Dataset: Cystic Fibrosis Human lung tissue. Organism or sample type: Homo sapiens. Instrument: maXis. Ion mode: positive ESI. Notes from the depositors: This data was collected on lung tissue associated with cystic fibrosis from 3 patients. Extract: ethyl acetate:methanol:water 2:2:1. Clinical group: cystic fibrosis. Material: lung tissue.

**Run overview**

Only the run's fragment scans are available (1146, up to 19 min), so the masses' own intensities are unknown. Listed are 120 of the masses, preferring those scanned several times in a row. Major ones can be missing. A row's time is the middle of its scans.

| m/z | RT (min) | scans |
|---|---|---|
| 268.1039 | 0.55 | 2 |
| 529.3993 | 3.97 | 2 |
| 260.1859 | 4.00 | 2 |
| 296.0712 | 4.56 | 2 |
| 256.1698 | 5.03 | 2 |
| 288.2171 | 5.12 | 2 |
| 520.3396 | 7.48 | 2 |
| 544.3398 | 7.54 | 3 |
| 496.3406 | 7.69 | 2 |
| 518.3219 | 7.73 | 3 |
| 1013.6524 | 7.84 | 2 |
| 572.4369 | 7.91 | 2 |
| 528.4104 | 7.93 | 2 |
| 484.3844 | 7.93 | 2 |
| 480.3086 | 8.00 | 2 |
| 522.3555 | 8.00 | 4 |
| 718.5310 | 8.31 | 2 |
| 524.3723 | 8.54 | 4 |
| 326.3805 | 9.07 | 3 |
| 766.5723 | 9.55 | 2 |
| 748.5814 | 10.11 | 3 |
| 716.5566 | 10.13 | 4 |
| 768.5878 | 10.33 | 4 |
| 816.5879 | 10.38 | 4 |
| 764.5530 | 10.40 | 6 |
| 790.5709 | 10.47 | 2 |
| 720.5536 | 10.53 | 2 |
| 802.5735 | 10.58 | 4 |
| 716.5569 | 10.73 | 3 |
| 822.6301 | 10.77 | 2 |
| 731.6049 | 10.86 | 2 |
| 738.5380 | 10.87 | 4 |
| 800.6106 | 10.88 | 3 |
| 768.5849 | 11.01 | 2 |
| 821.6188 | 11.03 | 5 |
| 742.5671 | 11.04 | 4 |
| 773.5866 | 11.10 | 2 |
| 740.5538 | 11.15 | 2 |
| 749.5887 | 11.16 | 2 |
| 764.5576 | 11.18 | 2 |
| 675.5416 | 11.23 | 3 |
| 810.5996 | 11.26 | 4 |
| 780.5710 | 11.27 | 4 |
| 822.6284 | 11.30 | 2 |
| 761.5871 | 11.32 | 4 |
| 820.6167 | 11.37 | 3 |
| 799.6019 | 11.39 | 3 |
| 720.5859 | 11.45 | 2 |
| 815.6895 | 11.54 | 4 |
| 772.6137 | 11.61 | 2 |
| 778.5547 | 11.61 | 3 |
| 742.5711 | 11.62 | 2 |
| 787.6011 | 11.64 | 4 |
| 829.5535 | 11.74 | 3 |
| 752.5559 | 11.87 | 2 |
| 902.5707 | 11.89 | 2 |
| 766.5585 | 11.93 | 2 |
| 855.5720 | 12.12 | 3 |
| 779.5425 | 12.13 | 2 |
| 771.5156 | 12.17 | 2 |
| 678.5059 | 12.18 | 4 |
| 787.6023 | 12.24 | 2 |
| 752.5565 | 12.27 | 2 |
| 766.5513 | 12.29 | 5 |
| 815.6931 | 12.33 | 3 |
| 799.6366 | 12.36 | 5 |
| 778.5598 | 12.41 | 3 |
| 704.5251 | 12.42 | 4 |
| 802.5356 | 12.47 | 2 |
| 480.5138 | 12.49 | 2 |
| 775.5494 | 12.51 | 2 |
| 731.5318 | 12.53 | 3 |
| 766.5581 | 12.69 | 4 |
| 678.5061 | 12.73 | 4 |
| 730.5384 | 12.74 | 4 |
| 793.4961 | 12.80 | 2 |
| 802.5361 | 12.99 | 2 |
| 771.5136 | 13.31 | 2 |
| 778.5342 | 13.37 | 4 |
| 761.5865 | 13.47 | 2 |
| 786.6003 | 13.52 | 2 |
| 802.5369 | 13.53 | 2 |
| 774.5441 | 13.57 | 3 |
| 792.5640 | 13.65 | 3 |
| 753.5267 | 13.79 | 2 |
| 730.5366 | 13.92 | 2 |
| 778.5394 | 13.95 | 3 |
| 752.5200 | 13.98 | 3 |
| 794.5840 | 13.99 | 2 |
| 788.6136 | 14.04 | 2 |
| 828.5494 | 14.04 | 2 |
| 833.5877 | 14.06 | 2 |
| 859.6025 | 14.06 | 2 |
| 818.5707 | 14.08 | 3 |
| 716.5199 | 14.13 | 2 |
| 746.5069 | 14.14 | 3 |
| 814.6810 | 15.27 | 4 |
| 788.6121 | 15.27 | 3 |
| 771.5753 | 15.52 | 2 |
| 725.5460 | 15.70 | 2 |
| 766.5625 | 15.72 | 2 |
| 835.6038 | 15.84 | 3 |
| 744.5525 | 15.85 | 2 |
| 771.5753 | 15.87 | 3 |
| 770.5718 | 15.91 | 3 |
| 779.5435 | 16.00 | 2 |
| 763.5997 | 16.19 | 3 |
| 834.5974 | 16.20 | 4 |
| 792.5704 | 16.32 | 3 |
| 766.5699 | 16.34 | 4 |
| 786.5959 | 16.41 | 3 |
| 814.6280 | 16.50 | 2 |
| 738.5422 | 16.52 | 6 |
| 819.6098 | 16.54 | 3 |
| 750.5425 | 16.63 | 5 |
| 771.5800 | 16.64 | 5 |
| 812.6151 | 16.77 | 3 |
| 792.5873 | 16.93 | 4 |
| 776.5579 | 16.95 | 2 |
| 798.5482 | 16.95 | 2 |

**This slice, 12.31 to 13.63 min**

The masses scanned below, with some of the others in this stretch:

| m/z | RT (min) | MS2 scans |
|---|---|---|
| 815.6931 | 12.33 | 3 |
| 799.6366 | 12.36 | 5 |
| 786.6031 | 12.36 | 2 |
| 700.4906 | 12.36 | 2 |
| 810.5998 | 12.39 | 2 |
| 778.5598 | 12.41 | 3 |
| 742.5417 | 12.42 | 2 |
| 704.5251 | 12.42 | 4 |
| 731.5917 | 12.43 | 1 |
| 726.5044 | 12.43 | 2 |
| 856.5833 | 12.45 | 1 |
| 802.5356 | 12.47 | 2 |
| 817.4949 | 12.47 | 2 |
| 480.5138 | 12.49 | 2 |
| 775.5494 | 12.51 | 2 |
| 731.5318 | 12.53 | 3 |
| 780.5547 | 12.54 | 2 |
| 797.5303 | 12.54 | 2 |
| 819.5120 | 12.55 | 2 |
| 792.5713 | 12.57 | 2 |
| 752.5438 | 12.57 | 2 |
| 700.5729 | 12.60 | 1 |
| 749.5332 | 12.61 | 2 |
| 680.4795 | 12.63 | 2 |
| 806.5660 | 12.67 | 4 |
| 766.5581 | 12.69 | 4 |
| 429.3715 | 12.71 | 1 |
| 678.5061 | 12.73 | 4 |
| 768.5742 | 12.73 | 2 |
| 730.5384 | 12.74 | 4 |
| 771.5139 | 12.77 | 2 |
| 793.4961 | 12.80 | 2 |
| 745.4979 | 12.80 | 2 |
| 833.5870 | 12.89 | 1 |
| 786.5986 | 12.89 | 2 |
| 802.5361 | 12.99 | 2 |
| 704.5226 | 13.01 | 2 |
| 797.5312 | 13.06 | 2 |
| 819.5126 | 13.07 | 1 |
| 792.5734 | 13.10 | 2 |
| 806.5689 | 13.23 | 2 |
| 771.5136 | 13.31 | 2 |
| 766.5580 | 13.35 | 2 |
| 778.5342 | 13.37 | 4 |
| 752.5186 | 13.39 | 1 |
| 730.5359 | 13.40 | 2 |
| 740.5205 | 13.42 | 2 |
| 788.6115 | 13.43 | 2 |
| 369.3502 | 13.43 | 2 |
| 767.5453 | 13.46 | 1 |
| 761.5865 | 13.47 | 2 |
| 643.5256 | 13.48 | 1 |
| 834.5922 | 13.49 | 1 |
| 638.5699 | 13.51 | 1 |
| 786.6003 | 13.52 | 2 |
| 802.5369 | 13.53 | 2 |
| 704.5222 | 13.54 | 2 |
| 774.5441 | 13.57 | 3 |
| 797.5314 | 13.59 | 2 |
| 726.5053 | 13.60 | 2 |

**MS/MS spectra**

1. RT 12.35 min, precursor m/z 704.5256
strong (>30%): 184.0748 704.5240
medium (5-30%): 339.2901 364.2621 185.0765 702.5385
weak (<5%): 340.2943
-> phosphatidylcholine; PC 30:1; C38H74NO8P; [M+H]+.
Peak formulas, by exact mass: 339.2901: C21H39O3+ | 704.5240: precursor

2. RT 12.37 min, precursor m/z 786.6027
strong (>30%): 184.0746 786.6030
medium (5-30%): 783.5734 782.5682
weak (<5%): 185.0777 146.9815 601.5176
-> Ion formula C44H85NO8P+; adduct and structure open.
Peak formulas, by exact mass: 601.5176: C39H69O4+ | 786.6030: precursor

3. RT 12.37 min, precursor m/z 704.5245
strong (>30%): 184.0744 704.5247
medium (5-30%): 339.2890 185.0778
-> Fragments are those of a phosphatidylcholine. Mass fits PC 30:1, C38H74NO8P, as [M+H]+.
Peak formulas, by exact mass: 339.2890: C21H39O3+ | 704.5247: precursor

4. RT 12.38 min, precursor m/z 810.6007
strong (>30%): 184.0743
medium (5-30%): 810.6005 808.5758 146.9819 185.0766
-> Ion C46H85NO8P+, likely [M+H]+ of C46H84NO8P; structure open.

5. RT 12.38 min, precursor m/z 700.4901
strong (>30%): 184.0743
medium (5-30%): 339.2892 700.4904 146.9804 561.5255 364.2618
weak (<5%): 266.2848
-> Ion C38H71NO8P+, likely [M+H]+ of C38H70NO8P; structure open. Class: Glycerophospholipids.
Peak formulas, by exact mass: 266.2848: C18H36N+ | 339.2892: C21H39O3+ | 561.5255: C37H69O3+ | 700.4904: precursor

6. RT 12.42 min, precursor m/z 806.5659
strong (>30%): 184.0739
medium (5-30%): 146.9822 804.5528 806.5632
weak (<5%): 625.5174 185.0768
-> Ion C46H81NO8P+, likely [M+H]+ of C46H80NO8P; structure open.

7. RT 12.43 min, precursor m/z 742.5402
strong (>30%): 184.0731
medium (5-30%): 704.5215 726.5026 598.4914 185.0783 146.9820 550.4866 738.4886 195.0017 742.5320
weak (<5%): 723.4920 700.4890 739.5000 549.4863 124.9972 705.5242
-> Tentative composition C41H77NO8P+.
Peak formulas, by exact mass: 549.4863: C35H65O4+ | 550.4866: C34H64NO4+ | 700.4890: C38H71NO8P+ loss of C3H6 | 704.5215: C38H75NO8P+ loss of C3H2 | 726.5026: C40H73NO8P+ loss of CH4 | 742.5320: precursor

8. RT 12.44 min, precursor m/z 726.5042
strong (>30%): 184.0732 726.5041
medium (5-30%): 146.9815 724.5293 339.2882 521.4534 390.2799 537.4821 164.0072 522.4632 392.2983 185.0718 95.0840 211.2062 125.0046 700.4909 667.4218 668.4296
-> Appears at about the same time as scan 1, and the two masses fit one molecule, C38H74NO8P, as [M+H]+ there and [M+Na]+ here. The ion is then C38H74NNaO8P+.
Peak formulas, by exact mass: 211.2062: C14H27O+ | 668.4296: C34H64NNaO8P+ loss of C4H10 | 726.5041: precursor

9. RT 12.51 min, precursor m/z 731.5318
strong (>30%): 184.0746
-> Tentative composition C39H76N2O8P+.

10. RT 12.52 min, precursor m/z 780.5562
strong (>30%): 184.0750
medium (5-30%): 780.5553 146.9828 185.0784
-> Ion C44H79NO8P+, likely [M+H]+ of C44H78NO8P; structure open.

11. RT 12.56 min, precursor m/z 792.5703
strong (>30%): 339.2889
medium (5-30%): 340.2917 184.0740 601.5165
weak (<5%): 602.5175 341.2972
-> Ion C42H83NO10P+, likely [M+NH4]+ of C42H79O10P; structure open.
Peak formulas, by exact mass: 339.2889: C21H39O3+ | 601.5165: C39H69O4+

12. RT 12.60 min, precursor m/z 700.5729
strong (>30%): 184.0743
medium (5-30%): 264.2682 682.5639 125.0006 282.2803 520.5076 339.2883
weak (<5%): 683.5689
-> Level 3: related to HexCer 36:1;O2, with -C2H4 (-28.0313 Da). Formula C40H77NO8, [M+H]+. The formula is firmer than the structure.
Peak formulas, by exact mass: 264.2682: C18H34N+ | 282.2803: C18H36NO+ | 339.2883: C21H39O3+ | 520.5076: C34H66NO2+

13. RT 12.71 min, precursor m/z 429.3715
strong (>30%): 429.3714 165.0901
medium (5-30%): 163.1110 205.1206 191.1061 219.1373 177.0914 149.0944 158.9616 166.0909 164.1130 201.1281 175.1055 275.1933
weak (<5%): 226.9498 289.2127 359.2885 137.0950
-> Ion formula C29H49O2+; adduct and structure open. A better scan would help confirm this.
Peak formulas, by exact mass: 163.1110: C11H15O+ | 165.0901: C10H13O2+ | 177.0914: C11H13O2+ | 191.1061: C12H15O2+ | 201.1281: C14H17O+ | 219.1373: C14H19O2+ | 429.3714: precursor

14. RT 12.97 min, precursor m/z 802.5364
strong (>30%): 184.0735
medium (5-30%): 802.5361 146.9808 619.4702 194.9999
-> Tentative composition C44H78NNaO8P+. A better scan would help confirm this.

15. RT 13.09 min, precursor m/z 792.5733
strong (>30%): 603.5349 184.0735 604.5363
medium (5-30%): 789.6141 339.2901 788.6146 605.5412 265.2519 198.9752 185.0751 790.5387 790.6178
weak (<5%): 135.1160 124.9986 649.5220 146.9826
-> Ion formula C42H83NO10P+; adduct and structure open. A better scan would help confirm this.
Peak formulas, by exact mass: 135.1160: C10H15+ | 265.2519: C18H33O+ | 339.2901: C21H39O3+ | 603.5349: C39H71O4+

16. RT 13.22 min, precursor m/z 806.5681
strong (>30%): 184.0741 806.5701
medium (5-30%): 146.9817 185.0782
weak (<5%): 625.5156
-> Ion C46H81NO8P+, likely [M+H]+ of C46H80NO8P; structure open. Class: Glycerophospholipids.

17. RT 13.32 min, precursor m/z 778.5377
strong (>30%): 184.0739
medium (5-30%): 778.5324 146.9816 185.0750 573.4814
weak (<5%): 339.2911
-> Ion C44H77NO8P+, likely [M+H]+ of C44H76NO8P; structure open.
Peak formulas, by exact mass: 339.2911: C21H39O3+ | 778.5324: precursor

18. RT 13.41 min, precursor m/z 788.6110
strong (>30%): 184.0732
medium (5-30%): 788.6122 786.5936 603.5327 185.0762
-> Likely the lipid PC 36:1 (C44H86NO8P, [M+H]+). A better scan would help confirm this.
Peak formulas, by exact mass: 603.5327: C39H71O4+ | 788.6122: precursor

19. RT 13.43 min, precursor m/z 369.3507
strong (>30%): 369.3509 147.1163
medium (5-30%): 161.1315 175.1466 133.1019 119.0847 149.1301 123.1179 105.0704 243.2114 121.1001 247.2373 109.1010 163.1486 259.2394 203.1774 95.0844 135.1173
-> [M+H-H2O]+ of C27H46O; best candidate, uncertain: Cholesterol, CC(C)CCCC(C)C1CCC2C3CC=C4CC(O)CCC4(C)C3CCC12C. Class: Steroids and steroid derivatives.
Candidates for C27H46O [M+H-H2O]+, with the chance of each: Cholesterol, CC(C)CCCC(C)C1CCC2C3CC=C4CC(O)CCC4(C)C3CCC12C 60% | none of these 40%
Peak formulas, by exact mass: 95.0844: C7H11+ | 105.0704: C8H9+ | 109.1010: C8H13+ | 119.0847: C9H11+ | 121.1001: C9H13+ | 123.1179: C9H15+ | 133.1019: C10H13+ | 135.1173: C10H15+ | 147.1163: C11H15+ | 163.1486: C12H19+ | 243.2114: C18H27+ | 369.3509: precursor

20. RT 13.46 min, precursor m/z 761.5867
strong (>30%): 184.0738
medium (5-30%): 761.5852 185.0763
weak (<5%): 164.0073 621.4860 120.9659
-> Likely the lipid PC 34:1 (C42H82NO8P, [M+H]+). What was isolated is the M+1 isotope of that ion.

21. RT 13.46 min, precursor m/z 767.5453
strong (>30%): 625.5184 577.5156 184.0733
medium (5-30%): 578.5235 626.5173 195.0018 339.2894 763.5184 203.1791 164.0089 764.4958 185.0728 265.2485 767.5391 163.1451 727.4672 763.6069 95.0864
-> Tentative composition C43H77NO8P+. What was isolated is the M+1 isotope of that ion.

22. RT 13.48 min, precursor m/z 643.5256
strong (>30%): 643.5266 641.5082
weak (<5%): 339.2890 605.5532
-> Ion formula C39H72NaO5+; adduct and structure open. This ion alone may not settle the call.

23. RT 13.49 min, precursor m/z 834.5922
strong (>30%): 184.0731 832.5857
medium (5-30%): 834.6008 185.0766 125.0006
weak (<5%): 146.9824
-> Likely the lipid PC 40:7 (C48H82NO8P, [M+H]+). What was isolated is the M+2 isotope of that ion.

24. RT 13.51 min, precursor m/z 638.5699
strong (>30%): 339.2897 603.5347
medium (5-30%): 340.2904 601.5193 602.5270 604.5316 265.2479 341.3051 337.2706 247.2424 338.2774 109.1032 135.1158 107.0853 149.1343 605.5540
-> DG 18:1_18:1, C39H72O5, [M+NH4]+; diacylglycerol by its class-specific fragments. Double-bond positions are not determined.
Peak formulas, by exact mass: 107.0853: C8H11+ | 135.1158: C10H15+ | 247.2424: C18H31+ | 339.2897: C21H39O3+ | 341.3051: C21H41O3+ | 602.5270: C39H70O4+• | 603.5347: C39H71O4+ loss of H2O + NH3 | 604.5316: C38H70NO4+

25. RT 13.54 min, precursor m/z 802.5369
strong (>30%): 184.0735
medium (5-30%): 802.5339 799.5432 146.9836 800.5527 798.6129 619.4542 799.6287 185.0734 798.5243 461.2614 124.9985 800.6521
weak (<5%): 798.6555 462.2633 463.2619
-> Tentative composition C44H78NNaO8P+. A better scan would help confirm this.
Peak formulas, by exact mass: 461.2614: C21H43NaO7P+ | 802.5339: precursor

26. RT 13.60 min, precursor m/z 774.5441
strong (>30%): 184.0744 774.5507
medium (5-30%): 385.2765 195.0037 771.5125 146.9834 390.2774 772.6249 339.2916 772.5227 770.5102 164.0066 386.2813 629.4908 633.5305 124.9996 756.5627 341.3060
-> Tentative composition C45H77NO7P+.
Peak formulas, by exact mass: 339.2916: C21H39O3+ | 341.3060: C21H41O3+ | 774.5507: precursor

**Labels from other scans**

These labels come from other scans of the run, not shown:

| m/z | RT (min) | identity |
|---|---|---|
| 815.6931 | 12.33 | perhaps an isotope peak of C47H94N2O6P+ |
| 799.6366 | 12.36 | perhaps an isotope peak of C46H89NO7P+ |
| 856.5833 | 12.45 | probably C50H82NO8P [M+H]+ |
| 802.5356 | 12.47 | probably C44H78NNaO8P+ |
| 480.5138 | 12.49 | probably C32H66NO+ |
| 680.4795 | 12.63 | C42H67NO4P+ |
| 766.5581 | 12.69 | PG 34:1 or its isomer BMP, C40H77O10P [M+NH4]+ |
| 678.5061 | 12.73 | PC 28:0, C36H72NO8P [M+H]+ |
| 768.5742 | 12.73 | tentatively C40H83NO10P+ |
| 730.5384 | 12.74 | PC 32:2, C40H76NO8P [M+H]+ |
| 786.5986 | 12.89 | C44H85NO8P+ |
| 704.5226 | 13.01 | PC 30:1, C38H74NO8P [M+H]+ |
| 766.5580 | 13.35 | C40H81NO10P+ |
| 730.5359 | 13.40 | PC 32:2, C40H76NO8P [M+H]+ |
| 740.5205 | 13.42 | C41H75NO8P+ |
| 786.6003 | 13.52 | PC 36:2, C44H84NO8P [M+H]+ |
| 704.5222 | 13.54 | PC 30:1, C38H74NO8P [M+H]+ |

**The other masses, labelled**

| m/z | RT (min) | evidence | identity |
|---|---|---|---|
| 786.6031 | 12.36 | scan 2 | C44H85NO8P+ |
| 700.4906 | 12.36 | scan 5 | probably C38H70NO8P [M+H]+ |
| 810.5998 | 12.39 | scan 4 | probably C46H84NO8P [M+H]+ |
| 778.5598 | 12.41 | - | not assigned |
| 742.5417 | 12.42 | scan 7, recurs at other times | tentatively C41H77NO8P+ (perhaps background, or a peak's tail) |
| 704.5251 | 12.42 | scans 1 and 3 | PC 30:1, C38H74NO8P [M+H]+ |
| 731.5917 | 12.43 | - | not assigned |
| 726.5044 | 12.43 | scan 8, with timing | probably [M+Na]+ of the molecule that gives 704.5251 (PC 30:1) |
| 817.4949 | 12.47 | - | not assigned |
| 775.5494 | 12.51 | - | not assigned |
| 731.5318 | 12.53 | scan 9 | tentatively C39H76N2O8P+ |
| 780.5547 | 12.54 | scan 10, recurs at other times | probably C44H78NO8P [M+H]+ (perhaps background, or a peak's tail) |
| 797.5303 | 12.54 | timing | probably [M+Na]+ of the molecule that gives 792.5713 (C42H79O10P) |
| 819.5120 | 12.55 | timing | probably [M+2Na-H]+ of the molecule that gives 792.5713 (C42H79O10P) |
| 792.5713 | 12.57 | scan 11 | probably C42H79O10P [M+NH4]+ |
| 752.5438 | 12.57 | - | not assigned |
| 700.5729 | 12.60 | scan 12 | probably C40H77NO8 [M+H]+ |
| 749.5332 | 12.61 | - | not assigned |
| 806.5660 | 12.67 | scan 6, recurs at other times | probably C46H80NO8P [M+H]+ (perhaps background, or a peak's tail) |
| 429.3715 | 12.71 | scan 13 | probably C29H49O2+ |
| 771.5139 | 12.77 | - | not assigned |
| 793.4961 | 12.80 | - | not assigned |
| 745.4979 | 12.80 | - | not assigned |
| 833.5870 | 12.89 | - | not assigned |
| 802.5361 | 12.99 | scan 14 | tentatively C44H78NNaO8P+ |
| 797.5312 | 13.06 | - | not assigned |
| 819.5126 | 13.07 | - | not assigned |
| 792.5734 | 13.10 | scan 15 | probably C42H83NO10P+ |
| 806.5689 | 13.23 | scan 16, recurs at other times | probably C46H80NO8P [M+H]+ (perhaps background, or a peak's tail) |
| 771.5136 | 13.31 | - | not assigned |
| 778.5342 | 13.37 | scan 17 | probably C44H76NO8P [M+H]+ |
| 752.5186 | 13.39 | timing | probably [M+Na]+ of the molecule that gives 730.5359 (PC 32:2) |
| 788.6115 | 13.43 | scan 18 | likely PC 36:1, C44H86NO8P [M+H]+ |
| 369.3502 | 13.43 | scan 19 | tentatively Cholesterol, C27H46O [M+H-H2O]+ |
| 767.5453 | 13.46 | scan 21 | perhaps an isotope peak of C43H77NO8P+ |
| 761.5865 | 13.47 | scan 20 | perhaps an isotope peak of C42H83NO8P+ |
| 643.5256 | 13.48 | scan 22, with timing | probably [M+Na]+ of the molecule that gives 638.5699 (DG 18:1_18:1) |
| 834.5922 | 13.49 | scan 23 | perhaps an isotope peak of C48H83NO8P+ |
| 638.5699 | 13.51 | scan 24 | DG 18:1_18:1, C39H72O5 [M+NH4]+ |
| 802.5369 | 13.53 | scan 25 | tentatively C44H78NNaO8P+ |
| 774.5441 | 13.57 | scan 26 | tentatively C45H77NO7P+ |
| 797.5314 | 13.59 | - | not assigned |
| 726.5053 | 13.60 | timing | probably [M+Na]+ of the molecule that gives 704.5222 (PC 30:1) |

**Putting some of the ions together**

- At 12.42 min, 2 masses probably come from one molecule, PC 30:1 (C38H74NO8P): 704.5251 [M+H]+ and 726.5044 [M+Na]+.
- At 12.57 min, 3 masses probably come from one molecule, C42H79O10P: 792.5713 [M+NH4]+, 797.5303 [M+Na]+ and 819.5120 [M+2Na-H]+.
- At 13.40 min, 2 masses probably come from one molecule, PC 32:2 (C40H76NO8P): 730.5359 [M+H]+ and 752.5186 [M+Na]+.
- At 13.51 min, 2 masses probably come from one molecule, DG 18:1_18:1 (C39H72O5): 638.5699 [M+NH4]+ and 643.5256 [M+Na]+.
- At 13.54 min, 2 masses probably come from one molecule, PC 30:1 (C38H74NO8P): 704.5222 [M+H]+ and 726.5053 [M+Na]+.